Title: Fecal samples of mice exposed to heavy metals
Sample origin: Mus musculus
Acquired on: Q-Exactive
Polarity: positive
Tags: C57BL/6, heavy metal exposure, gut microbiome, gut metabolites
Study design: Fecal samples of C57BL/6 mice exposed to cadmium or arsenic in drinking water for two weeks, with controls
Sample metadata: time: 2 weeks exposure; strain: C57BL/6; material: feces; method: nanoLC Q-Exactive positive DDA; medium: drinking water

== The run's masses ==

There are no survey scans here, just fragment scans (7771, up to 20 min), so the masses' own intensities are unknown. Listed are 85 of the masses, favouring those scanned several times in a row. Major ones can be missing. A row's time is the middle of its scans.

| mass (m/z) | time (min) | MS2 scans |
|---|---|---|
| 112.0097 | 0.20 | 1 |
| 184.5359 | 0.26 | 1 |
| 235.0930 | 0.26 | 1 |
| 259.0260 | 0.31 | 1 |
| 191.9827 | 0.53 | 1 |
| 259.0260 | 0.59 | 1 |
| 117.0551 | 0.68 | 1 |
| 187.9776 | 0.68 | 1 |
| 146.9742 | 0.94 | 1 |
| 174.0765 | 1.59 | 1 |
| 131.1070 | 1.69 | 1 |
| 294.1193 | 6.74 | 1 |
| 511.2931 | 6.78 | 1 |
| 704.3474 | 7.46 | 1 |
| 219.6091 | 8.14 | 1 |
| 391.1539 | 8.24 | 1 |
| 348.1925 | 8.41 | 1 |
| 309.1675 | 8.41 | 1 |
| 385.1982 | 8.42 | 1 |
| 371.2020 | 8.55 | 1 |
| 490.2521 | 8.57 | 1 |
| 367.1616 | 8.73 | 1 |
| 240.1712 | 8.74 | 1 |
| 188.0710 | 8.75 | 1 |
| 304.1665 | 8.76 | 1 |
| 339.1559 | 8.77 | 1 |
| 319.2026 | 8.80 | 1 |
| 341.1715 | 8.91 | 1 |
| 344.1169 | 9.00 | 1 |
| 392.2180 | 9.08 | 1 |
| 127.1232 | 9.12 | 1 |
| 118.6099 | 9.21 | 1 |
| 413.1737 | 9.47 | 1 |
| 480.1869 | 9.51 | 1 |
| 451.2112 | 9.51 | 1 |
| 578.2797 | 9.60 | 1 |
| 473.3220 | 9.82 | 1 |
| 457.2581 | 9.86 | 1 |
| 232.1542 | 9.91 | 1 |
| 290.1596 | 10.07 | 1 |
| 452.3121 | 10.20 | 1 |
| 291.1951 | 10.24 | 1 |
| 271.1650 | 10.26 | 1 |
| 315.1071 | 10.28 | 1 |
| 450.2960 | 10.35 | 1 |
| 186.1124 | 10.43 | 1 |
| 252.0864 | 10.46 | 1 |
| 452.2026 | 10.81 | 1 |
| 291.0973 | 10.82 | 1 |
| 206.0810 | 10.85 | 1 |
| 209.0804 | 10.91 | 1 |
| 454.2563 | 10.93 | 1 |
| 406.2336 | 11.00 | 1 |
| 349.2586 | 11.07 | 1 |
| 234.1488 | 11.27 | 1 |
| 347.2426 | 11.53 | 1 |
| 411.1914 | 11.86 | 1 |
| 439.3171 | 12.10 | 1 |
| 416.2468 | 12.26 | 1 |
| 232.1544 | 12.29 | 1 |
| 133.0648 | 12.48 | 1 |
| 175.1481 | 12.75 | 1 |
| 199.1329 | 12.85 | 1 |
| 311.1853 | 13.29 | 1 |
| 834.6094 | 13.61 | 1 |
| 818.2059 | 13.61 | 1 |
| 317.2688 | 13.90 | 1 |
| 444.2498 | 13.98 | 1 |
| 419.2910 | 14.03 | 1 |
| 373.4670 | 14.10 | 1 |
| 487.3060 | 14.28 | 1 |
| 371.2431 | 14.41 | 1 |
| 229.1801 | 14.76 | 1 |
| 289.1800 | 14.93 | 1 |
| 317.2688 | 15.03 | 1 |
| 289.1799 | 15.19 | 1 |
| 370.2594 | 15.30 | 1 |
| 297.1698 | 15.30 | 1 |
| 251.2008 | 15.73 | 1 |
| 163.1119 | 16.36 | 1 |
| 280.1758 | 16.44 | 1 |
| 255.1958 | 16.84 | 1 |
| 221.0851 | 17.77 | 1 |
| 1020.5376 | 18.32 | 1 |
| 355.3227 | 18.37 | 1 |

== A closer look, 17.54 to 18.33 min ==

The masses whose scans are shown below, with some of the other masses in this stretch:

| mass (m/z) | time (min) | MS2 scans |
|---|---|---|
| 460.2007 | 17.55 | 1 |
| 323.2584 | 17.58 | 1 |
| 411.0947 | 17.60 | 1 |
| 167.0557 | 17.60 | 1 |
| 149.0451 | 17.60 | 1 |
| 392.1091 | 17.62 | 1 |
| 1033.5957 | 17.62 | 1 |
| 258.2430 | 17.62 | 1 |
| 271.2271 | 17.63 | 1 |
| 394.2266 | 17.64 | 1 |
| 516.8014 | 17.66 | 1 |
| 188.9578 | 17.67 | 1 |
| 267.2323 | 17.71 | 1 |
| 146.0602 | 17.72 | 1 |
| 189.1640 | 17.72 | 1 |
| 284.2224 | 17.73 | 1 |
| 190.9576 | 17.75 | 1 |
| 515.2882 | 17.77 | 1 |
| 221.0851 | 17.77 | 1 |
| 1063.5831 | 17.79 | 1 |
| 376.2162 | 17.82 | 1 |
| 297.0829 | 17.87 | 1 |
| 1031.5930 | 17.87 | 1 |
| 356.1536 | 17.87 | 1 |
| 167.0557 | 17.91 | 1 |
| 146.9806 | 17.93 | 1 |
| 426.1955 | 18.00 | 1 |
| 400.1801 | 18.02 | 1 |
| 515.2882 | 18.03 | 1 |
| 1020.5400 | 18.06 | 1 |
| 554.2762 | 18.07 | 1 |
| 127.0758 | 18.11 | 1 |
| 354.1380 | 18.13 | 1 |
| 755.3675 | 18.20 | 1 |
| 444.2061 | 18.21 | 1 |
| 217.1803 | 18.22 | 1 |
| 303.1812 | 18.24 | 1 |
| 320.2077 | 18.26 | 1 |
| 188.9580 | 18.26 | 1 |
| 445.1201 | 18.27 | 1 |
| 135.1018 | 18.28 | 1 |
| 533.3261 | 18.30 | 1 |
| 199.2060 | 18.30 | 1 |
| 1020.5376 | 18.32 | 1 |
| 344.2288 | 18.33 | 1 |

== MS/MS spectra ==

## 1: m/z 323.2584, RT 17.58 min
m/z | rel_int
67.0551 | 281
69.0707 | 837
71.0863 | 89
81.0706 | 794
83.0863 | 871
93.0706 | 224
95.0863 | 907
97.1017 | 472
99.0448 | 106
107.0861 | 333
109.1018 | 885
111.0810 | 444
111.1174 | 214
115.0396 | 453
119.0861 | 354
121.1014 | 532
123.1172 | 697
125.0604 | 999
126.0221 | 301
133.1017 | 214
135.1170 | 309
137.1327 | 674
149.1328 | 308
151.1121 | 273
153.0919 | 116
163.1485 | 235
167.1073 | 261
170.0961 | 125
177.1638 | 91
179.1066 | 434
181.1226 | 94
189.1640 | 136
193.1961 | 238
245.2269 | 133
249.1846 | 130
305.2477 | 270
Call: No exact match. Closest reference: FA 18:1 ([M+H-H2O]+ 265.2526), shifted by +58.0055 (+C2H2O2). Ion formula C20H35O3+. Treat the relationship as a lead only.
Assigned peaks: 67.0551 C5H7+; 69.0707 C5H9+; 71.0863 C5H11+; 81.0706 C6H9+; 83.0863 C6H11+; 93.0706 C7H9+; 95.0863 C7H11+; 97.1017 C7H13+; 107.0861 C8H11+; 109.1018 C8H13+; 111.0810 C7H11O+; 111.1174 C8H15+; 115.0396 C5H7O3+; 121.1014 C9H13+; 123.1172 C9H15+; 125.0604 C7H9O2+; 135.1170 C10H15+; 137.1327 C10H17+; 149.1328 C11H17+; 153.0919 C9H13O2+; 163.1485 C12H19+; 167.1073 C10H15O2+; 177.1638 C13H21+; 179.1066 C11H15O2+; 181.1226 C11H17O2+; 249.1846 C16H25O2+; 305.2477 C20H33O2+

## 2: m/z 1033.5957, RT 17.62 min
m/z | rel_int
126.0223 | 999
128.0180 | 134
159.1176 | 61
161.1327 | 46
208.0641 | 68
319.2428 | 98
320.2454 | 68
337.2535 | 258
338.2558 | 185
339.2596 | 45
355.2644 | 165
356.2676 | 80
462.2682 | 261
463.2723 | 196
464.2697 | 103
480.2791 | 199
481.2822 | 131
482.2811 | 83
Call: Ion formula C52H91N2O14S2+; adduct and structure open. What was isolated is the M+2 isotope of that ion.

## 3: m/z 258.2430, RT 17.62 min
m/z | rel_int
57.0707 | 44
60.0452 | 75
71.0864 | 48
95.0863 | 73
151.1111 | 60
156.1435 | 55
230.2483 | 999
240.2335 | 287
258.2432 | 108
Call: C15H32NO2+; most likely C15H31NO2 as [M+H]+. No structure assigned. This scan alone may not settle the call.
Assigned peaks: 57.0707 C4H9+; 60.0452 C2H6NO+; 71.0864 C5H11+; 95.0863 C7H11+; 230.2483 C14H32NO+; 240.2335 C15H30NO+; 258.2432 C15H32NO2+ (precursor)
Candidates for C15H31NO2 [M+H]+, with the chance of each: 18% CCCCCCCCCCCCN(C=O)CCO (in silico); 82% something else

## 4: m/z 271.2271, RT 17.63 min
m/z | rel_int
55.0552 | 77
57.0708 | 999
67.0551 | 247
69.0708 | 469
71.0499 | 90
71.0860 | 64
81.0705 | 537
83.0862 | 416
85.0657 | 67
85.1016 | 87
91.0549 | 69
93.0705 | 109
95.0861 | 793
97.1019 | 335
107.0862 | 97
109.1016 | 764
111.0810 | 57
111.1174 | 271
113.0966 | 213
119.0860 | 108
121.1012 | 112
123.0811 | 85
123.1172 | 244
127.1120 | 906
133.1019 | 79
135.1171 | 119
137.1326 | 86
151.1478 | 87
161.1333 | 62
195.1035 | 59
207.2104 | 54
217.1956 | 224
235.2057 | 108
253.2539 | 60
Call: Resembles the [M+H-H2O]+ spectrum of 9,10-Dihydroxystearic acid (CCCCCCCCC(O)C(O)CCCCCCCC(=O)O, m/z 299.2581); the precursor differs by -C2H4. That gives C16H31O3+. The link is tentative.
Assigned peaks: 55.0552 C4H7+; 57.0708 C4H9+; 67.0551 C5H7+; 69.0708 C5H9+; 71.0860 C5H11+; 81.0705 C6H9+; 83.0862 C6H11+; 85.1016 C6H13+; 95.0861 C7H11+; 97.1019 C7H13+; 109.1016 C8H13+; 111.1174 C8H15+; 113.0966 C7H13O+; 119.0860 C9H11+; 123.1172 C9H15+; 127.1120 C8H15O+; 133.1019 C10H13+; 217.1956 C16H25+; 235.2057 C16H27O+

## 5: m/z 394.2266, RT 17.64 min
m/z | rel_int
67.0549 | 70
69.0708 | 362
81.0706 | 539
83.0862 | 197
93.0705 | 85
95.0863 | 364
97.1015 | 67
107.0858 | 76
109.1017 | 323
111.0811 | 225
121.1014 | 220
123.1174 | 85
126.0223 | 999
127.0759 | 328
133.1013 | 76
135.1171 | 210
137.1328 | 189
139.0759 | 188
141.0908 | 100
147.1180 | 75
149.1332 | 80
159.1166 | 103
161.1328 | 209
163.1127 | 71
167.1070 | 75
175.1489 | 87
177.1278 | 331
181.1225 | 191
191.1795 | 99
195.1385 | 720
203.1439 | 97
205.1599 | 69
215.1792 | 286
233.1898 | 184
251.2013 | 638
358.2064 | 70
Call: Tentative composition C18H36NO6S+. This scan alone may not settle the call.
Assigned peaks: 67.0549 C5H7+; 69.0708 C5H9+; 81.0706 C6H9+; 83.0862 C6H11+; 93.0705 C7H9+; 95.0863 C7H11+; 97.1015 C7H13+; 107.0858 C8H11+; 109.1017 C8H13+; 111.0811 C7H11O+; 121.1014 C9H13+; 123.1174 C9H15+; 127.0759 C7H11O2+; 133.1013 C10H13+; 135.1171 C10H15+; 137.1328 C10H17+; 139.0759 C8H11O2+; 141.0908 C8H13O2+; 147.1180 C11H15+; 149.1332 C11H17+; 159.1166 C12H15+; 161.1328 C12H17+; 163.1127 C11H15O+; 167.1070 C10H15O2+; 175.1489 C13H19+; 177.1278 C12H17O+; 181.1225 C11H17O2+; 191.1795 C14H23+; 195.1385 C12H19O2+; 203.1439 C14H19O+; 205.1599 C14H21O+; 215.1792 C16H23+; 233.1898 C16H25O+; 251.2013 C16H27O2+; 358.2064 C18H32NO4S+

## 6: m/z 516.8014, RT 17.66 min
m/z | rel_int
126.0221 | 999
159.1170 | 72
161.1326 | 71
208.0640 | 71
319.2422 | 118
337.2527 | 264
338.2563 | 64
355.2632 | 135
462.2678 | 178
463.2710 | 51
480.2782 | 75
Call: Fragments with one fitting formula: 161.1326 C12H17+, 159.1170 C12H15+. No confident formula. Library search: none.

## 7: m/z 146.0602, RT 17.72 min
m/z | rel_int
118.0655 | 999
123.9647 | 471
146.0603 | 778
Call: Ion formula C9H8NO+; adduct and structure open. This scan alone may not settle the call.
Assigned peaks: 118.0655 C8H8N+; 146.0603 C9H8NO+ (precursor)

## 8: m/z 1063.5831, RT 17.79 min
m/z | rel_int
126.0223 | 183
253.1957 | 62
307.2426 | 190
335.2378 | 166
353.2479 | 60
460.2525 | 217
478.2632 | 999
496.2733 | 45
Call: Tentative composition C52H91N2O16S2+. Class: Steroids and steroid derivatives.
Assigned peaks: 126.0223 C2H8NO3S+; 253.1957 C19H25+

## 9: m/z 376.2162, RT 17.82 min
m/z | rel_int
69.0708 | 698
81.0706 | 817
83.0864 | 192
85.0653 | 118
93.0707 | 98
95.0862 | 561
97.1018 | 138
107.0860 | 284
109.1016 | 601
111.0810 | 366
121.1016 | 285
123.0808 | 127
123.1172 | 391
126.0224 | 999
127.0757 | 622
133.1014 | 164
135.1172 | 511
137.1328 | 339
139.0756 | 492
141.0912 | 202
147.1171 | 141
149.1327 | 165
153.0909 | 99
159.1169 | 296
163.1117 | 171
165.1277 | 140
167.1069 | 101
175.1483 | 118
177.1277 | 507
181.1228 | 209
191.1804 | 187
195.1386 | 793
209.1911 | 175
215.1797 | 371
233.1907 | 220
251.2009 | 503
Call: Formula candidates: C18H34NO5S+ 0.59; C20H31N3O2P+ 0.11. The first would be C18H33NO5S as [M+H]+. Under C18H34NO5S+: fragments: 251.2009 C16H27O2+, 233.1907 C16H25O+, 215.1797 C16H23+, 209.1911 C14H25O+, 195.1386 C12H19O2+, 191.1804 C14H23+, 181.1228 C11H17O2+, 177.1277 C12H17O+, 175.1483 C13H19+, 167.1069 C10H15O2+, 165.1277 C11H17O+, 163.1117 C11H15O+, 159.1169 C12H15+, 153.0909 C9H13O2+, 149.1327 C11H17+, 147.1171 C11H15+, 141.0912 C8H13O2+, 139.0756 C8H11O2+, 137.1328 C10H17+, 135.1172 C10H15+, 133.1014 C10H13+, 127.0757 C7H11O2+, 126.0224 C2H8NO3S+, 123.1172 C9H15+, 123.0808 C8H11O+, 121.1016 C9H13+, 111.0810 C7H11O+, 109.1016 C8H13+, 107.0860 C8H11+, 97.1018 C7H13+, 95.0862 C7H11+, 93.0707 C7H9+, 85.0653 C5H9O+, 83.0864 C6H11+, 81.0706 C6H9+, 69.0708 C5H9+. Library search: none. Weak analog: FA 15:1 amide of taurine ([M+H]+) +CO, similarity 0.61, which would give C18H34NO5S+.

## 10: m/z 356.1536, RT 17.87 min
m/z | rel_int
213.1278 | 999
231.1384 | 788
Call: Tentative composition C17H26NO5S+.
Assigned peaks: 213.1278 C15H17O+; 231.1384 C15H19O2+

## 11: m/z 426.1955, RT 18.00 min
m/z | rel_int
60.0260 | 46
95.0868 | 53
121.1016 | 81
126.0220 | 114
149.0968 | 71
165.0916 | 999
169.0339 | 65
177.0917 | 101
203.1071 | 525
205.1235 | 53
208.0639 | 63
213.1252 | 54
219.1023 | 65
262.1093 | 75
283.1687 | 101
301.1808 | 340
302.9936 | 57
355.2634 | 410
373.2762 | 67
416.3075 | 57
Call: C21H32NO6S+; most likely C21H31NO6S as [M+H]+. No structure assigned.
Assigned peaks: 95.0868 C7H11+; 121.1016 C9H13+; 126.0220 C2H8NO3S+; 149.0968 C10H13O+; 165.0916 C10H13O2+; 177.0917 C11H13O2+; 203.1071 C13H15O2+; 205.1235 C13H17O2+; 208.0639 C7H14NO4S+; 219.1023 C13H15O3+; 262.1093 C14H16NO4+; 301.1808 C19H25O3+

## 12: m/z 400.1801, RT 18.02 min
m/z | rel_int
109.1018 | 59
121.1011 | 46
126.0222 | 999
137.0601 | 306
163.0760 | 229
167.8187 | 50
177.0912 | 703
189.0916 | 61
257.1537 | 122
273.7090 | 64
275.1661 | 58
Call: C19H30NO6S+; most likely C19H29NO6S as [M+H]+. No structure assigned.
Assigned peaks: 109.1018 C8H13+; 121.1011 C9H13+; 126.0222 C2H8NO3S+; 137.0601 C8H9O2+; 163.0760 C10H11O2+; 177.0912 C11H13O2+; 189.0916 C12H13O2+; 257.1537 C17H21O2+; 275.1661 C17H23O3+
Candidates for C19H29NO6S [M+H]+, with the chance of each: 17% Cc1cc(O)cc2c1OC(C)(CCCC(C)C(=O)NCCS(=O)(=O)O)CC2 (in silico); 83% something else

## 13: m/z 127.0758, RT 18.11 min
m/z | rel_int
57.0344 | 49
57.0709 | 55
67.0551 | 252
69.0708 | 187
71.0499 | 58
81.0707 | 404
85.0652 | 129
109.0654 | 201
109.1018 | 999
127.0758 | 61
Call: C7H11O2+; most likely C7H10O2 as [M+H]+. No structure assigned.
Assigned peaks: 57.0344 C3H5O+; 57.0709 C4H9+; 67.0551 C5H7+; 69.0708 C5H9+; 71.0499 C4H7O+; 81.0707 C6H9+; 85.0652 C5H9O+; 109.0654 C7H9O+; 127.0758 C7H11O2+ (precursor)

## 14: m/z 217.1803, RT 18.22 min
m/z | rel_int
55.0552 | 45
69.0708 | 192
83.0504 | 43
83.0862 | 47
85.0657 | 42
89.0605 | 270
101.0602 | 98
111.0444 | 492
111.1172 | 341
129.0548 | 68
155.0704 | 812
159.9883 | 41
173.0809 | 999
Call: C12H25O3+; most likely C12H24O3 as [M+H]+. No structure assigned.

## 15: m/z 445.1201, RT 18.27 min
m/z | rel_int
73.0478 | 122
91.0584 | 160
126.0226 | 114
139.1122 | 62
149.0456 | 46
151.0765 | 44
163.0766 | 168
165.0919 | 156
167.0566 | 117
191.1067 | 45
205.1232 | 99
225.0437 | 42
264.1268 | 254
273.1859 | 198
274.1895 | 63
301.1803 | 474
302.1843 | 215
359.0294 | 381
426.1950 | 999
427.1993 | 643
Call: Reads as metal adduct ion.

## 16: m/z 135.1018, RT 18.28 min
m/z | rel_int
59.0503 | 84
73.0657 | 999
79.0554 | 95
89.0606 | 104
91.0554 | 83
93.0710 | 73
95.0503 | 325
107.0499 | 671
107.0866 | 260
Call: [M+H]+ of C6H14O3, probably 2-(2-Ethoxyethoxy)ethanol, CCOCCOCCO.

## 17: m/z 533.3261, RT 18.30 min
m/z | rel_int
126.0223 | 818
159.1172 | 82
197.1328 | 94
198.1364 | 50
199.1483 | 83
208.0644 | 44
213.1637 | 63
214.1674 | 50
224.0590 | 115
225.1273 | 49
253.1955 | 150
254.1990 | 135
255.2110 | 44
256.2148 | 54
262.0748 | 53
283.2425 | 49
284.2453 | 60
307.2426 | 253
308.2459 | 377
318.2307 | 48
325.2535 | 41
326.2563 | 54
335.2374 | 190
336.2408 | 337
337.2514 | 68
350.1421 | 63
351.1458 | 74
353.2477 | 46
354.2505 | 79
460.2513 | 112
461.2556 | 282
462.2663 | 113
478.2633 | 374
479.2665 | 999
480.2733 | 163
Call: Tentative composition C26H49N2O7S+. Class: Steroids and steroid derivatives.
Assigned peaks: 126.0223 C2H8NO3S+; 159.1172 C12H15+; 197.1328 C15H17+; 199.1483 C15H19+; 208.0644 C7H14NO4S+; 213.1637 C16H21+; 224.0590 C7H14NO5S+; 253.1955 C19H25+; 255.2110 C19H27+; 262.0748 C10H16NO5S+; 283.2425 C21H31+; 308.2459 C15H34NO5+; 325.2535 C23H33O+; 336.2408 C16H34NO6+; 354.2505 C16H36NO7+; 460.2513 C23H40O7S+•

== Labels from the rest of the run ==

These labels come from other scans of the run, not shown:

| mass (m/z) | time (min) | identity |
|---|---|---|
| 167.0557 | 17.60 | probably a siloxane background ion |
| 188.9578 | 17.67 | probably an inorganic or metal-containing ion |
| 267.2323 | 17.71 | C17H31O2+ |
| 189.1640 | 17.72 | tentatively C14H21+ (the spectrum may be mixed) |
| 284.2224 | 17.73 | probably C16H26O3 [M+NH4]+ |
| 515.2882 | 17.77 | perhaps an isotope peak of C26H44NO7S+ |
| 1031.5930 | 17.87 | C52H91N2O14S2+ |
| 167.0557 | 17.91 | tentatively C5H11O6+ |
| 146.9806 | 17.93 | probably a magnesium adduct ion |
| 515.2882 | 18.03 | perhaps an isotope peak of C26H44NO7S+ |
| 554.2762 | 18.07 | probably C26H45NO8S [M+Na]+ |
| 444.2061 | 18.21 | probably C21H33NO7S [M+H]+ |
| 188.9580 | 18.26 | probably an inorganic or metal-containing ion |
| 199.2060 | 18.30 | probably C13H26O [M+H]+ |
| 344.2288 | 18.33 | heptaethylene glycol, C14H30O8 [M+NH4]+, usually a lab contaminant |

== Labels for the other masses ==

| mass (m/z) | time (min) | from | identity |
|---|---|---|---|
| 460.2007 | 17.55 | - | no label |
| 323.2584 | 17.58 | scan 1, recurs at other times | C20H35O3+ (perhaps background, or a peak's tail) |
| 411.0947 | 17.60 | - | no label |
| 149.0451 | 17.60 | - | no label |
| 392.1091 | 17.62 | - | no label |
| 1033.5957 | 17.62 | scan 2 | perhaps an isotope peak of C52H91N2O14S2+ |
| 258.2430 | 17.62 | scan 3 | probably C15H31NO2 [M+H]+ |
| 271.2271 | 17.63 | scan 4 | C16H31O3+ |
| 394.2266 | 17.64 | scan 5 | tentatively C18H36NO6S+ |
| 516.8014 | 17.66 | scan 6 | no label |
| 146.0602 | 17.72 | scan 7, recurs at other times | probably C9H8NO+ (perhaps background, or a peak's tail) |
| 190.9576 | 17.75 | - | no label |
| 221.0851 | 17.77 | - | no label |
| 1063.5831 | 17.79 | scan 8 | tentatively C52H91N2O16S2+ |
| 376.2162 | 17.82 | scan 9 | no label |
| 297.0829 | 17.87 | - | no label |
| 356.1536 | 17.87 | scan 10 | tentatively C17H26NO5S+ |
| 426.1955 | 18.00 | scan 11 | probably C21H31NO6S [M+H]+ |
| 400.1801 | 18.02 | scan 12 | probably C19H29NO6S [M+H]+ |
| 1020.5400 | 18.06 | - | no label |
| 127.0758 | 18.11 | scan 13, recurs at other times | probably C7H10O2 [M+H]+ (perhaps background, or a peak's tail) |
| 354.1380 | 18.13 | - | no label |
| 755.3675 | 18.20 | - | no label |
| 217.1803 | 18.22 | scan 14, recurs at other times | probably C12H24O3 [M+H]+ (perhaps background, or a peak's tail) |
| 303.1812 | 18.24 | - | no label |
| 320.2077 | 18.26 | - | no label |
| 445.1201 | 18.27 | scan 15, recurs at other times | probably a metal adduct ion (perhaps background, or a peak's tail) |
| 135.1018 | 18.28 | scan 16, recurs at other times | likely 2-(2-Ethoxyethoxy)ethanol, C6H14O3 [M+H]+, usually a lab contaminant (perhaps background, or a peak's tail) |
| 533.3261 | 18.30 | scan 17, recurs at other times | tentatively C26H49N2O7S+ (perhaps background, or a peak's tail) |
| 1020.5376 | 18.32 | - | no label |